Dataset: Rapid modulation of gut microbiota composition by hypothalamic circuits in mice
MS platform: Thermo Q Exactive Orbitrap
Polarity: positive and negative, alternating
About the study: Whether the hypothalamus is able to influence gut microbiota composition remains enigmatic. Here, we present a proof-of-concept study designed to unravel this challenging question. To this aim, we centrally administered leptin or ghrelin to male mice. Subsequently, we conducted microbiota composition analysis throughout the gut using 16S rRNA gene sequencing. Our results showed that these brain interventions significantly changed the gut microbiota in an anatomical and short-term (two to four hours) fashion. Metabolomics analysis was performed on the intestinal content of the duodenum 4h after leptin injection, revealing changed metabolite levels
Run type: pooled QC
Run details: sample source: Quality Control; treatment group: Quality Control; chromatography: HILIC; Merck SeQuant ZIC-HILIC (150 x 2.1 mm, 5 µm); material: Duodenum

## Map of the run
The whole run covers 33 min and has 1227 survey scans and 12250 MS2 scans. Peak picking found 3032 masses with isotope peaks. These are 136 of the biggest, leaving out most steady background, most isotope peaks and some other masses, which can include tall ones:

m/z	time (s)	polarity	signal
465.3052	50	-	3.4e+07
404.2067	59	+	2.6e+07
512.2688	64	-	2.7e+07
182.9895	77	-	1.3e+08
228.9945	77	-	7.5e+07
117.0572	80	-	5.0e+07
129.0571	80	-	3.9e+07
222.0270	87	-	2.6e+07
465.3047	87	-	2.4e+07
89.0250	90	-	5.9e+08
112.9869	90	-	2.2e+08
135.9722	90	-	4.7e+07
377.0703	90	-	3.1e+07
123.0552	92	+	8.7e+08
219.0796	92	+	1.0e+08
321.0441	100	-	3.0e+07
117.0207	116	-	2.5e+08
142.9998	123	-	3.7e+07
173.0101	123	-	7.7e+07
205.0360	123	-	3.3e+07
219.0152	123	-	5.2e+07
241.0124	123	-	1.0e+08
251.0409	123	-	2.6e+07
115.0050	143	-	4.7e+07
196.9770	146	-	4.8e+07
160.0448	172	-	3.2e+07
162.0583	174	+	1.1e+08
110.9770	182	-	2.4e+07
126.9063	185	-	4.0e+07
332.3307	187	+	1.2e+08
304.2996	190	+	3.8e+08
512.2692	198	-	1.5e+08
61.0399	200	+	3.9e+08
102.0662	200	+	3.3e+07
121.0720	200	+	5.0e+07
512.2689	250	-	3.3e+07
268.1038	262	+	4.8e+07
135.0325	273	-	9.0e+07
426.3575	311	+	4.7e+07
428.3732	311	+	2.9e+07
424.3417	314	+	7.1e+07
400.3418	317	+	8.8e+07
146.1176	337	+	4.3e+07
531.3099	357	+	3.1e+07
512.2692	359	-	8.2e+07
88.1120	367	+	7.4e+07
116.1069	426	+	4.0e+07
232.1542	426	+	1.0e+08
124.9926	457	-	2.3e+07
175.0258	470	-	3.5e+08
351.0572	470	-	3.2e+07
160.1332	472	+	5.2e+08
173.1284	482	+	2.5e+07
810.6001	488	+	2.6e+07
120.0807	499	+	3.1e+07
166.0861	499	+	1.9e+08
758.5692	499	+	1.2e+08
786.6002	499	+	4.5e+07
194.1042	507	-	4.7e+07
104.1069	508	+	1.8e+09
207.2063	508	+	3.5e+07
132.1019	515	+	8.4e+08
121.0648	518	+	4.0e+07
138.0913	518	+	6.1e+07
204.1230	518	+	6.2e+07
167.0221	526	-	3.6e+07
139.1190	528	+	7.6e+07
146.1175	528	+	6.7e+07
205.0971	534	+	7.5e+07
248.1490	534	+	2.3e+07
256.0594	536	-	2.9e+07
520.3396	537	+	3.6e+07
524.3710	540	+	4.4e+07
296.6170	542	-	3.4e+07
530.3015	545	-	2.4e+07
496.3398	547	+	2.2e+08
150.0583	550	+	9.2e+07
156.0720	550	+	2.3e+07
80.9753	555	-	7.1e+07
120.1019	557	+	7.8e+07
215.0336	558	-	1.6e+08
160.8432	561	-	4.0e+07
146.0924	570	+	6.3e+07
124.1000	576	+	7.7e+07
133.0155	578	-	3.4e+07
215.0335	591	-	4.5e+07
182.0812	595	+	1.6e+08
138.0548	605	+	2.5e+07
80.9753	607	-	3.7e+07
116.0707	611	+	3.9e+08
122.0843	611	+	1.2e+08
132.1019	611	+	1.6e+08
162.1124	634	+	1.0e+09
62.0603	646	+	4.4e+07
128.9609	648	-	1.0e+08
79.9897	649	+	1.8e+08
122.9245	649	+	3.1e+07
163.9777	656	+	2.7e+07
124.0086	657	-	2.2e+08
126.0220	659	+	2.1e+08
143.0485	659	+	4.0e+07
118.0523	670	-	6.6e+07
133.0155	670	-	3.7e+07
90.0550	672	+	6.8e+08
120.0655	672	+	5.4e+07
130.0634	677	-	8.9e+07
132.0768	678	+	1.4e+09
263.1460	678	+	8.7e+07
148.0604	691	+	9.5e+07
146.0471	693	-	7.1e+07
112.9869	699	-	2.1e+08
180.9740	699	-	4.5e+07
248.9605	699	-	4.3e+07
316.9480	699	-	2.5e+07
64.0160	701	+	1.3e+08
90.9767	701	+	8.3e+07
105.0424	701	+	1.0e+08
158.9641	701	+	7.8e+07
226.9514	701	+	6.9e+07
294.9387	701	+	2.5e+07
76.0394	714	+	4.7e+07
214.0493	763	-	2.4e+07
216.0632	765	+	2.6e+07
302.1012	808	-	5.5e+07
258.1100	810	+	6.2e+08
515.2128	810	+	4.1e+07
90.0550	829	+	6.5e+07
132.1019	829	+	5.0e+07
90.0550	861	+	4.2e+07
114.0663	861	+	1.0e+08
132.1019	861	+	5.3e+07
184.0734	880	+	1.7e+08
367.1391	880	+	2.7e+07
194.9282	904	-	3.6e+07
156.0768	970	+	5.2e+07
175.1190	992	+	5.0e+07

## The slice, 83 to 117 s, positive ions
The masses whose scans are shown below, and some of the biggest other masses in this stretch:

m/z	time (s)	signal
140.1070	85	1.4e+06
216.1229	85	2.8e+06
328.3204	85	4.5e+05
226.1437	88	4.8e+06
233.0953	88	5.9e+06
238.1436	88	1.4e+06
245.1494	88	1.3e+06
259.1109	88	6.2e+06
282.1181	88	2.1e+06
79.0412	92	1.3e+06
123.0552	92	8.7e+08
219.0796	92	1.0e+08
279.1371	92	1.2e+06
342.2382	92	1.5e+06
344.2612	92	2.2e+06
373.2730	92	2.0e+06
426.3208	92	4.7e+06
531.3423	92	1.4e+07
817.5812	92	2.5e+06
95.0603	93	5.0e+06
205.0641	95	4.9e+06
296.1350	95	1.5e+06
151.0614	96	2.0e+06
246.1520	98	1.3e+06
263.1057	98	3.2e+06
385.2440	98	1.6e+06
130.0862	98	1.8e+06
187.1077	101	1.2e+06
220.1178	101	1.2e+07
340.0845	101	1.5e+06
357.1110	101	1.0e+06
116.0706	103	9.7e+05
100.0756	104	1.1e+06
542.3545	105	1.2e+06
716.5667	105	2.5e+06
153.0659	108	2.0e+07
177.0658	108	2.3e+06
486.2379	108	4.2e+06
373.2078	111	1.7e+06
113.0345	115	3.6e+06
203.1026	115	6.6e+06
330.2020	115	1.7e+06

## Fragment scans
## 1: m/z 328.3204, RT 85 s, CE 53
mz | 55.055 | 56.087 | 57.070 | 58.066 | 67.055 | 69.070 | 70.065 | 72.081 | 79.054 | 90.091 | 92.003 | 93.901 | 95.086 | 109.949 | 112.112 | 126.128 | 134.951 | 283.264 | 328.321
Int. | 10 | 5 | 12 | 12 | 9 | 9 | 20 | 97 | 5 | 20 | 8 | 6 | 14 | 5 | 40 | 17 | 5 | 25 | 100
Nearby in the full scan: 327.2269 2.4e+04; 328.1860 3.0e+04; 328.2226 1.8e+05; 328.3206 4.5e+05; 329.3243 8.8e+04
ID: C20H42NO2+; most likely C20H41NO2 as [M+H]+. No structure assigned. Estimated probability 0.92. Class: Fatty Acyls.
Fragment ions: 55.055 = C4H7+; 57.070 = C4H9+; 58.066 = C3H8N+; 67.055 = C5H7+; 69.070 = C5H9+; 70.065 = C4H8N+; 72.081 = C4H10N+; 79.054 = C6H7+; 90.091 = C4H12NO+; 95.086 = C7H11+; 112.112 = C7H14N+; 126.128 = C8H16N+; 283.264 = C18H35O2+ loss of C2H7N; 328.321 = C20H42NO2+ (precursor)
Chance of each structure for C20H41NO2 [M+H]+: 2-(dimethylamino)ethyl hexadecanoate, CCCCCCCCCCCCCCCC(=O)OCCN(C)C 16%; 1-(dimethylamino)ethyl hexadecanoate, CCCCCCCCCCCCCCCC(=O)OC(C)N(C)C 9%; not listed 75%

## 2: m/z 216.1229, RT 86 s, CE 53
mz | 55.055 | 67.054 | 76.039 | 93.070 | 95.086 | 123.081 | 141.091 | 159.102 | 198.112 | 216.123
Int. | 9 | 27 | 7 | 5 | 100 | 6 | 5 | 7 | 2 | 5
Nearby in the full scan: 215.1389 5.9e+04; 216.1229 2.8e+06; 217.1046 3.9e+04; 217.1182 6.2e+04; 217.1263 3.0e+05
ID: The ion is C10H18NO4+. Estimated probability 1.00.
Fragment ions: 55.055 = C4H7+ loss of C6H11NO4; 67.054 = C5H7+ loss of C5H11NO4; 76.039 = C2H6NO2+ loss of C8H12O2; 93.070 = C7H9+ loss of C3H9NO4; 95.086 = C7H11+ loss of C3H7NO4; 123.081 = C8H11O+ loss of C2H7NO3; 141.091 = C8H13O2+ loss of C2H5NO2; 159.102 = C8H15O3+ loss of C2H3NO; 216.123 = C10H18NO4+ (precursor)

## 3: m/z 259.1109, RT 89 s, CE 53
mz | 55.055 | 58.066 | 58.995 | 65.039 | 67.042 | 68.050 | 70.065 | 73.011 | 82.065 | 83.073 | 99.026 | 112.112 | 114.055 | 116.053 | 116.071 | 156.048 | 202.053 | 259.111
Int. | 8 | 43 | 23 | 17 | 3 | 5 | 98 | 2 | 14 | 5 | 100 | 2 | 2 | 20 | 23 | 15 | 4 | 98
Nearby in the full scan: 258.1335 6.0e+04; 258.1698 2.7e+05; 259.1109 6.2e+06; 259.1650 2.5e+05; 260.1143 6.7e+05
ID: C11H19N2O3S+; most likely C11H18N2O3S as [M+H]+. No structure assigned. Estimated probability 0.99. Class: Carboxylic acids and derivatives.
Fragment ions: 55.055 = C4H7+; 58.066 = C3H8N+; 58.995 = C2H3S+; 65.039 = C5H5+ loss of C6H14N2O3S; 68.050 = C4H6N+ loss of C7H13NO3S; 70.065 = C4H8N+ loss of C7H11NO3S; 82.065 = C5H8N+ loss of C6H11NO3S; 99.026 = C5H7S+ loss of C6H12N2O3; 116.053 = C5H10NS+ loss of C6H9NO3; 116.071 = C5H10NO2+ loss of C6H9NOS; 156.048 = C7H10NOS+ loss of C4H9NO2; 202.053 = C8H12NO3S+ loss of C3H7N; 259.111 = C11H19N2O3S+ (precursor)
Chance of each structure for C11H18N2O3S [M+H]+: CC1(C)NC(C(=O)N2CCCC2C(=O)O)CS1 (in silico) 19%; not listed 81%

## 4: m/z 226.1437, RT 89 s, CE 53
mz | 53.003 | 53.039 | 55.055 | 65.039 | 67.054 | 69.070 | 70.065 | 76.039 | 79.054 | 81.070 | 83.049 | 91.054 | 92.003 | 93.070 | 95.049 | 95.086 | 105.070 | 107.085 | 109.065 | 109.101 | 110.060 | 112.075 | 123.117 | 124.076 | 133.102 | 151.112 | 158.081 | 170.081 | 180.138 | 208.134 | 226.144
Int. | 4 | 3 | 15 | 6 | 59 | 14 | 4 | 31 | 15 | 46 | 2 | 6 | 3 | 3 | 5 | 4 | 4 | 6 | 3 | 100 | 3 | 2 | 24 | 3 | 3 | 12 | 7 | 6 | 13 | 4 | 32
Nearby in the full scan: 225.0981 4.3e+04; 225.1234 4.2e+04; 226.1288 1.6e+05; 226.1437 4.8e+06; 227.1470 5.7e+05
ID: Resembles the [M+H-H2O]+ spectrum of 3-hydroxy-4-decenoic acid (CCCCCC=CC(O)CC(=O)O, m/z 169.1223); the precursor differs by +C2H3NO. That gives C12H20NO3+. Treat the relationship as a lead only.
Fragment ions: 53.039 = C4H5+ loss of C8H15NO3; 55.055 = C4H7+ loss of C8H13NO3; 65.039 = C5H5+ loss of C7H15NO3; 67.054 = C5H7+ loss of C7H13NO3; 69.070 = C5H9+ loss of C7H11NO3; 70.065 = C4H8N+ loss of C8H12O3; 79.054 = C6H7+ loss of C6H13NO3; 81.070 = C6H9+ loss of C6H11NO3; 83.049 = C5H7O+ loss of C7H13NO2; 91.054 = C7H7+ loss of C5H13NO3; 93.070 = C7H9+ loss of C5H11NO3; 95.049 = C6H7O+ loss of C6H13NO2; 95.086 = C7H11+ loss of C5H9NO3; 105.070 = C8H9+ loss of C4H11NO3; 107.085 = C8H11+ loss of C4H9NO3; 109.065 = C7H9O+ loss of C5H11NO2; 109.101 = C8H13+ loss of C4H7NO3; 110.060 = C6H8NO+ loss of C6H12O2; 112.075 = C6H10NO+ loss of C6H10O2; 123.117 = C9H15+ loss of C3H5NO3; 124.076 = C7H10NO+ loss of C5H10O2; 133.102 = C10H13+ loss of C2H7NO3; 151.112 = C10H15O+ loss of C2H5NO2; 158.081 = C7H12NO3+ loss of C5H8; 170.081 = C8H12NO3+ loss of C4H8; 180.138 = C11H18NO+ loss of CH2O2; 208.134 = C12H18NO2+ loss of H2O; 226.144 = C12H20NO3+ (precursor)

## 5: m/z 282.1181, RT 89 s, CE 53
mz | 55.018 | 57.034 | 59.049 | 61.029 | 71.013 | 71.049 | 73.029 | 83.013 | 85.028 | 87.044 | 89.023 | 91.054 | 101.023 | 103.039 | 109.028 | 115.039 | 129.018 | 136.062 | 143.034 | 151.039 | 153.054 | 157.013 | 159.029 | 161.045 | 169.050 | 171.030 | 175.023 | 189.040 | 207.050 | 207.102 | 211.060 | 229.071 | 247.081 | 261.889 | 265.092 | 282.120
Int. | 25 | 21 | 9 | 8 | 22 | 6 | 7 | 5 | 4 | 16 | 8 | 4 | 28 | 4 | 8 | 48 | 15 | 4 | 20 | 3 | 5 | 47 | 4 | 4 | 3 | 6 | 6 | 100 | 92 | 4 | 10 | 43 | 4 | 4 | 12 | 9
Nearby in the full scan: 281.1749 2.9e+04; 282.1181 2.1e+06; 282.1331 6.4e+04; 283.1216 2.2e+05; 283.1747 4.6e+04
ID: C10H20NO8+; most likely C10H16O8 as [M+NH4]+. No structure assigned. Estimated probability 0.98.
Fragment ions: 55.018 = C3H3O+; 57.034 = C3H5O+; 59.049 = C3H7O+; 61.029 = C2H5O2+; 71.013 = C3H3O2+; 71.049 = C4H7O+; 73.029 = C3H5O2+; 83.013 = C4H3O2+; 85.028 = C4H5O2+ loss of C6H15NO6; 87.044 = C4H7O2+ loss of C6H13NO6; 89.023 = C3H5O3+ loss of C7H15NO5; 91.054 = C7H7+; 101.023 = C4H5O3+ loss of C6H15NO5; 109.028 = C6H5O2+; 115.039 = C5H7O3+ loss of C5H13NO5; 129.018 = C5H5O4+; 143.034 = C6H7O4+; 153.054 = C8H9O3+; 161.045 = C6H9O5+ loss of C4H11NO3; 171.030 = C7H7O5+; 189.040 = C7H9O6+; 207.050 = C7H11O7+ loss of C3H9NO; 211.060 = C10H11O5+; 229.071 = C10H13O6+ loss of 2 H2O + NH3; 265.092 = C10H17O8+ loss of NH3; 282.120 = C10H20NO8+ (precursor)

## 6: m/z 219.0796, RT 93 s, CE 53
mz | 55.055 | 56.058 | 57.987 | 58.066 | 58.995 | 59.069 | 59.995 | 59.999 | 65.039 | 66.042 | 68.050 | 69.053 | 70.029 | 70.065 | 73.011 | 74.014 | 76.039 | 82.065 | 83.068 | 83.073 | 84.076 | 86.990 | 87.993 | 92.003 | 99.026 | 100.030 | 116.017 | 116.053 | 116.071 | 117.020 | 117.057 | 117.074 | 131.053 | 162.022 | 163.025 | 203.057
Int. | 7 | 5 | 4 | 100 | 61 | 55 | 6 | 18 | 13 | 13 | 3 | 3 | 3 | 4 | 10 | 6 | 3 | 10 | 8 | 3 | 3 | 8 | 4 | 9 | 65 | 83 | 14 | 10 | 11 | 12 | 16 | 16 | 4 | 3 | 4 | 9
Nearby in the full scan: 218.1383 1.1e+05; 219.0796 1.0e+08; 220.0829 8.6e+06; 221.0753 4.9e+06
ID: C8H15N2O3S+; most likely C8H14N2O3S as [M+H]+. No structure assigned. Estimated probability 0.95. Class: Carboxylic acids and derivatives.
Fragment ions: 55.055 = C4H7+ loss of C4H8N2O3S; 58.066 = C3H8N+ loss of C5H7NO3S; 58.995 = C2H3S+ loss of C6H12N2O3; 65.039 = C5H5+ loss of C3H10N2O3S; 70.065 = C4H8N+ loss of C4H7NO3S; 73.011 = C3H5S+ loss of C5H10N2O3; 82.065 = C5H8N+ loss of C3H7NO3S; 86.990 = C3H3OS+ loss of C5H12N2O2; 99.026 = C5H7S+ loss of C3H8N2O3; 116.017 = C4H6NOS+ loss of C4H9NO2; 116.053 = C5H10NS+ loss of C3H5NO3; 116.071 = C5H10NO2+ loss of C3H5NOS; 117.057 = C8H7N+•; 117.074 = C6H13S+ loss of C2H2N2O3
Chance of each structure for C8H14N2O3S [M+H]+: CC1(C)NC(C(=O)NCC(=O)O)CS1 (in silico) 12%; CCC1NC(C(=O)NCC(=O)O)CS1 (in silico) 5%; not listed 83%

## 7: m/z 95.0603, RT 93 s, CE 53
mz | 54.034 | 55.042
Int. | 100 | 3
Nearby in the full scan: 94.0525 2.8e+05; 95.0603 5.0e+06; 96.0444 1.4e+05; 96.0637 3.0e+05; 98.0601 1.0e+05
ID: The ion is C5H7N2+. Estimated probability 1.00.
Fragment ions: 54.034 = C3H4N+ loss of C2H3N

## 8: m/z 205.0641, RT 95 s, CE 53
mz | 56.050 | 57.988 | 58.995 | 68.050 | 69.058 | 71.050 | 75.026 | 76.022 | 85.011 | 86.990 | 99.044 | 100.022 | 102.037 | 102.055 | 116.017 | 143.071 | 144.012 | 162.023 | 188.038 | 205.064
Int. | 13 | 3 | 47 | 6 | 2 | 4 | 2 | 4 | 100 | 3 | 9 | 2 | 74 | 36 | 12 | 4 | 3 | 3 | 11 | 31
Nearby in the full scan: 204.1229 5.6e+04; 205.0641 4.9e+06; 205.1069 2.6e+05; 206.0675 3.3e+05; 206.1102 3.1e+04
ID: The ion is C7H13N2O3S+. Estimated probability 1.00. Class: Carboxylic acids and derivatives.
Fragment ions: 56.050 = C3H6N+ loss of C4H7NO3S; 58.995 = C2H3S+ loss of C5H10N2O3; 68.050 = C4H6N+ loss of C3H7NO3S; 71.050 = C4H7O+ loss of C3H6N2O2S; 85.011 = C4H5S+ loss of C3H8N2O3; 99.044 = C5H7O2+ loss of C2H6N2OS; 102.037 = C4H8NS+ loss of C3H5NO3; 102.055 = C4H8NO2+ loss of C3H5NOS; 116.017 = C4H6NOS+ loss of C3H7NO2; 143.071 = C7H11O3+ loss of H2N2S; 188.038 = C7H10NO3S+ loss of NH3; 205.064 = C7H13N2O3S+ (precursor)

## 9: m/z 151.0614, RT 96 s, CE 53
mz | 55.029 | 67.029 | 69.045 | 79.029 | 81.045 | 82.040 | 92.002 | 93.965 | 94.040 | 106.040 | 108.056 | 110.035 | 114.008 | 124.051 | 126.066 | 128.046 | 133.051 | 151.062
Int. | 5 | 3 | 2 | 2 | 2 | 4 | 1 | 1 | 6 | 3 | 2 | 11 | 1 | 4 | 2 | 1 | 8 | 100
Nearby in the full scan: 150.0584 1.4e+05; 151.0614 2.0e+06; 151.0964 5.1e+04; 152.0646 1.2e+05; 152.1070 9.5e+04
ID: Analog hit: Hypoxanthine | O=c1[nH]cnc2[nH]cnc12 | [M+H]+ | delta +14.0157 | +CH2. So [M+H]+ of C6H6N4O. The formula is firmer than the structure.
Fragment ions: 55.029 = C2H3N2+ loss of C4H4N2O; 67.029 = C3H3N2+ loss of C3H4N2O; 69.045 = C3H5N2+ loss of C3H2N2O; 79.029 = C4H3N2+ loss of C2H4N2O; 81.045 = C4H5N2+ loss of C2H2N2O; 82.040 = C3H4N3+ loss of C3H3NO; 94.040 = C4H4N3+ loss of C2H3NO; 106.040 = C5H4N3+ loss of CH3NO; 108.056 = C5H6N3+ loss of HNCO; 110.035 = C4H4N3O+ loss of C2H3N; 124.051 = C5H6N3O+ loss of HCN; 133.051 = C6H5N4+ loss of H2O; 151.062 = C6H7N4O+ (precursor)

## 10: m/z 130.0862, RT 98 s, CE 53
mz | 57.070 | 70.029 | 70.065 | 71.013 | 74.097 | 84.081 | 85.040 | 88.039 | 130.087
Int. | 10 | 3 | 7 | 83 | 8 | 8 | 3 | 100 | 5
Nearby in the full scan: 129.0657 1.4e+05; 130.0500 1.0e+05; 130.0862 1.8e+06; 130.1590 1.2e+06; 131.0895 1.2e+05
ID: The ion is C6H12NO2+. Estimated probability 1.00.
Fragment ions: 57.070 = C4H9+ loss of C2H3NO2; 70.065 = C4H8N+ loss of C2H4O2; 71.013 = C3H3O2+ loss of C3H9N; 74.097 = C4H12N+ loss of C2O2; 84.081 = C5H10N+ loss of CH2O2; 88.039 = C3H6NO2+ loss of C3H6; 130.087 = C6H12NO2+ (precursor)

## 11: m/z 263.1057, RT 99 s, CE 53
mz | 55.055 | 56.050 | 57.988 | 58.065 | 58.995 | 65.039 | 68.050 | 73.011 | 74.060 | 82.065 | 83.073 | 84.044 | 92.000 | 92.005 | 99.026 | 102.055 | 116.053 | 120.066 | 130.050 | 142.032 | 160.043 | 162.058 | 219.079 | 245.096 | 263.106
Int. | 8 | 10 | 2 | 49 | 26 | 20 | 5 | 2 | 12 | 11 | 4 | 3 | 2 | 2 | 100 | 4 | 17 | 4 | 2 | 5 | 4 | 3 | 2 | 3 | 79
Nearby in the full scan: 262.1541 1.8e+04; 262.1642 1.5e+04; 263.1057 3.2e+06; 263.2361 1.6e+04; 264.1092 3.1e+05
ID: C10H19N2O4S+; most likely C10H18N2O4S as [M+H]+. No structure assigned. Estimated probability 0.91. Class: Carboxylic acids and derivatives.
Fragment ions: 55.055 = C4H7+; 56.050 = C3H6N+; 58.065 = C3H8N+; 58.995 = C2H3S+; 65.039 = C5H5+ loss of C5H14N2O4S; 68.050 = C4H6N+ loss of C6H13NO4S; 74.060 = C3H8NO+ loss of C7H11NO3S; 82.065 = C5H8N+ loss of C5H11NO4S; 99.026 = C5H7S+ loss of C5H12N2O4; 116.053 = C5H10NS+ loss of C5H9NO4; 120.066 = C4H10NO3+ loss of C6H9NOS; 142.032 = C6H8NOS+ loss of C4H11NO3; 263.106 = C10H19N2O4S+ (precursor)
Chance of each structure for C10H18N2O4S [M+H]+: CC(O)C(NC(=O)C1CSC(C)(C)N1)C(=O)O (in silico) 15%; not listed 85%

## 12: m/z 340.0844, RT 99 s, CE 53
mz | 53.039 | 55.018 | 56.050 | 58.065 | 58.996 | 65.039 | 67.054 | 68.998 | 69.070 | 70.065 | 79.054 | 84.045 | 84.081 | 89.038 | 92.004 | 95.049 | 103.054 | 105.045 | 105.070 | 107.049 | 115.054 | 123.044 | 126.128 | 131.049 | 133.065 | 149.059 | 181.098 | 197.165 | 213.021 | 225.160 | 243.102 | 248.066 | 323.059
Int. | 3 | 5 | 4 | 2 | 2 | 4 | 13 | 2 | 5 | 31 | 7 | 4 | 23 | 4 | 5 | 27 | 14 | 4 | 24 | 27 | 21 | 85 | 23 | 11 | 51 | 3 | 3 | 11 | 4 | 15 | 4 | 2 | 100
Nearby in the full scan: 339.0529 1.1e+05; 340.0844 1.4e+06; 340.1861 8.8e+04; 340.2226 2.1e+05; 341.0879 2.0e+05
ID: The ion is C15H18NO6S+. Estimated probability 0.95.
Fragment ions: 55.018 = C3H3O+; 65.039 = C5H5+; 67.054 = C5H7+; 69.070 = C5H9+; 79.054 = C6H7+; 89.038 = C7H5+; 95.049 = C6H7O+; 103.054 = C8H7+; 105.070 = C8H9+; 107.049 = C7H7O+; 115.054 = C9H7+; 123.044 = C7H7O2+; 131.049 = C9H7O+; 133.065 = C9H9O+; 213.021 = C9H9O4S+ loss of C6H9NO2; 323.059 = C15H15O6S+ loss of NH3

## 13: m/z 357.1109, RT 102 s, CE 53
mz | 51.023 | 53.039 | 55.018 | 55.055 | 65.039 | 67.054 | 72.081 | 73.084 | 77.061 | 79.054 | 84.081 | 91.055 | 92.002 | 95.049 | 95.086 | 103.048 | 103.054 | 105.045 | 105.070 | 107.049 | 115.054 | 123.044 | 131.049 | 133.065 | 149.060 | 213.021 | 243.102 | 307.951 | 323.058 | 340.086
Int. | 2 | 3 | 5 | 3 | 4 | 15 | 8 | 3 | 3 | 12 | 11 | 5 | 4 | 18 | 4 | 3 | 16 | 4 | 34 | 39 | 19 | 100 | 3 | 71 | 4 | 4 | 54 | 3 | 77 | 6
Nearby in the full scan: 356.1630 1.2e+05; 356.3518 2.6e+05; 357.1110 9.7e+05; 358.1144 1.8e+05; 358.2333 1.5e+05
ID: The ion is C15H21N2O6S+. This ion alone may not settle the call. Estimated probability 0.93.
Fragment ions: 55.018 = C3H3O+; 65.039 = C5H5+; 67.054 = C5H7+; 72.081 = C4H10N+; 79.054 = C6H7+; 84.081 = C5H10N+; 91.055 = C7H7+; 95.049 = C6H7O+; 103.054 = C8H7+; 105.070 = C8H9+; 107.049 = C7H7O+; 115.054 = C9H7+; 123.044 = C7H7O2+; 133.065 = C9H9O+; 340.086 = C15H18NO6S+ loss of NH3

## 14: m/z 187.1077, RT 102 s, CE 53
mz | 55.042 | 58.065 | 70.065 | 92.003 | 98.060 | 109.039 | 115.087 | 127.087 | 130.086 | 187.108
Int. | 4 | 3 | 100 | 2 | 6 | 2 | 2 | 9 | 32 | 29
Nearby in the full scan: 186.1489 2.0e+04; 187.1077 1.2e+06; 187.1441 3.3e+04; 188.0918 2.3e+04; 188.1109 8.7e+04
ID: The ion is C8H15N2O3+. Estimated probability 0.98. Class: Carboxylic acids and derivatives.
Fragment ions: 70.065 = C4H8N+ loss of C4H7NO3; 98.060 = C5H8NO+ loss of C3H7NO2; 127.087 = C6H11N2O+ loss of C2H4O2; 130.086 = C6H12NO2+ loss of C2H3NO; 187.108 = C8H15N2O3+ (precursor)

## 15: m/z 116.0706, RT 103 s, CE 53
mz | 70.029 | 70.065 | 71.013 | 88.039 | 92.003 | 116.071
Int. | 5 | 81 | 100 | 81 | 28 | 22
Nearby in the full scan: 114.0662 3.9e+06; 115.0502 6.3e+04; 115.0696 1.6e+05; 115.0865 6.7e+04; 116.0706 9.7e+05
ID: C5H10NO2+; most likely C5H9NO2 as [M+H]+. No structure assigned. Estimated probability 0.96.
Fragment ions: 70.029 = C3H4NO+ loss of C2H6O; 70.065 = C4H8N+ loss of CH2O2; 71.013 = C3H3O2+ loss of C2H7N; 88.039 = C3H6NO2+ loss of C2H4; 116.071 = C5H10NO2+ (precursor)

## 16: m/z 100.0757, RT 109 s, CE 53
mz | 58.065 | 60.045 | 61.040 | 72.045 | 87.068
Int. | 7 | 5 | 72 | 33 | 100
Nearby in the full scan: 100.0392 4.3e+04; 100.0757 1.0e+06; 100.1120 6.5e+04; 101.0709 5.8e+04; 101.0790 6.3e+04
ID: The ion is C5H10NO+. Estimated probability 0.90.
Fragment ions: 58.065 = C3H8N+ loss of C2H2O; 60.045 = C2H6NO+ loss of C3H4; 72.045 = C3H6NO+ loss of C2H4

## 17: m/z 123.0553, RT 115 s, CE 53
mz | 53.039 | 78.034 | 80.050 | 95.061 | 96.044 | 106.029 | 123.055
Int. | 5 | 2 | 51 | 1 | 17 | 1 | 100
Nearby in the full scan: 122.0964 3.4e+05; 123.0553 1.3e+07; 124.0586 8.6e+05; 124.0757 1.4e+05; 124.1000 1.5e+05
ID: Putatively Nicotinamide (C6H6N2O, [M+H]+): NC(=O)c1cccnc1. (Organoheterocyclic compounds / Pyridines and derivatives).
Fragment ions: 53.039 = C4H5+ loss of C2H2N2O; 78.034 = C5H4N+ loss of CH3NO; 80.050 = C5H6N+ loss of HNCO; 96.044 = C5H6NO+ loss of HCN; 106.029 = C6H4NO+ loss of NH3; 123.055 = C6H7N2O+ (precursor)

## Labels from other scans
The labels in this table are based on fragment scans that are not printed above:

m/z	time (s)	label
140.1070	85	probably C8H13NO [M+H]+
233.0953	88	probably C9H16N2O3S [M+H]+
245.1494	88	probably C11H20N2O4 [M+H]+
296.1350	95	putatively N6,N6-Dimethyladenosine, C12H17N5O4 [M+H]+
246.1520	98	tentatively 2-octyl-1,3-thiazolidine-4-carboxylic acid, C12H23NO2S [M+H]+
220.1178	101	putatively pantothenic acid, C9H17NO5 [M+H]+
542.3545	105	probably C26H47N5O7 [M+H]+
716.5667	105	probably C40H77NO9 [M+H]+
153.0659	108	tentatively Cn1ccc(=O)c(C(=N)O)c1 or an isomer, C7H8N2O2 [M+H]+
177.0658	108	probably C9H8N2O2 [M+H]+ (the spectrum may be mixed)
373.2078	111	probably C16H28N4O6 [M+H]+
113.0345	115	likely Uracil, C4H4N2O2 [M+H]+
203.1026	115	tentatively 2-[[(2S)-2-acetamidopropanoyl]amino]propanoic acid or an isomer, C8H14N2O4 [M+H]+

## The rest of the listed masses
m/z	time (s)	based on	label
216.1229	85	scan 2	C10H18NO4+
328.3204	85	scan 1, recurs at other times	probably C20H41NO2 [M+H]+ (perhaps background, or a peak's tail)
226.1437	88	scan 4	C12H20NO3+
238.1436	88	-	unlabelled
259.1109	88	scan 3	probably C11H18N2O3S [M+H]+
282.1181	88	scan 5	probably C10H16O8 [M+NH4]+
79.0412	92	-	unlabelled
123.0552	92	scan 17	putatively Nicotinamide, C6H6N2O [M+H]+
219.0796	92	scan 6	probably C8H14N2O3S [M+H]+
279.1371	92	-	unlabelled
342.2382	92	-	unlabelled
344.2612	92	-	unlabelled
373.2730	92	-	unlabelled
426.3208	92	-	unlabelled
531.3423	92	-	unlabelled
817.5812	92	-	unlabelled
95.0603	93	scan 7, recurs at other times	C5H7N2+ (perhaps background, or a peak's tail)
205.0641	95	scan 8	C7H13N2O3S+
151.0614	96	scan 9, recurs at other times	probably C6H6N4O [M+H]+ (perhaps background, or a peak's tail)
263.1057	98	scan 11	probably C10H18N2O4S [M+H]+
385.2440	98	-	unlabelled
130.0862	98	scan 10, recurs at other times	C6H12NO2+ (perhaps background, or a peak's tail)
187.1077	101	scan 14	C8H15N2O3+
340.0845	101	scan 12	C15H18NO6S+
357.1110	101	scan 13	probably C15H21N2O6S+
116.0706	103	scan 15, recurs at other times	probably C5H9NO2 [M+H]+ (perhaps background, or a peak's tail)
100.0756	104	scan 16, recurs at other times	C5H10NO+ (perhaps background, or a peak's tail)
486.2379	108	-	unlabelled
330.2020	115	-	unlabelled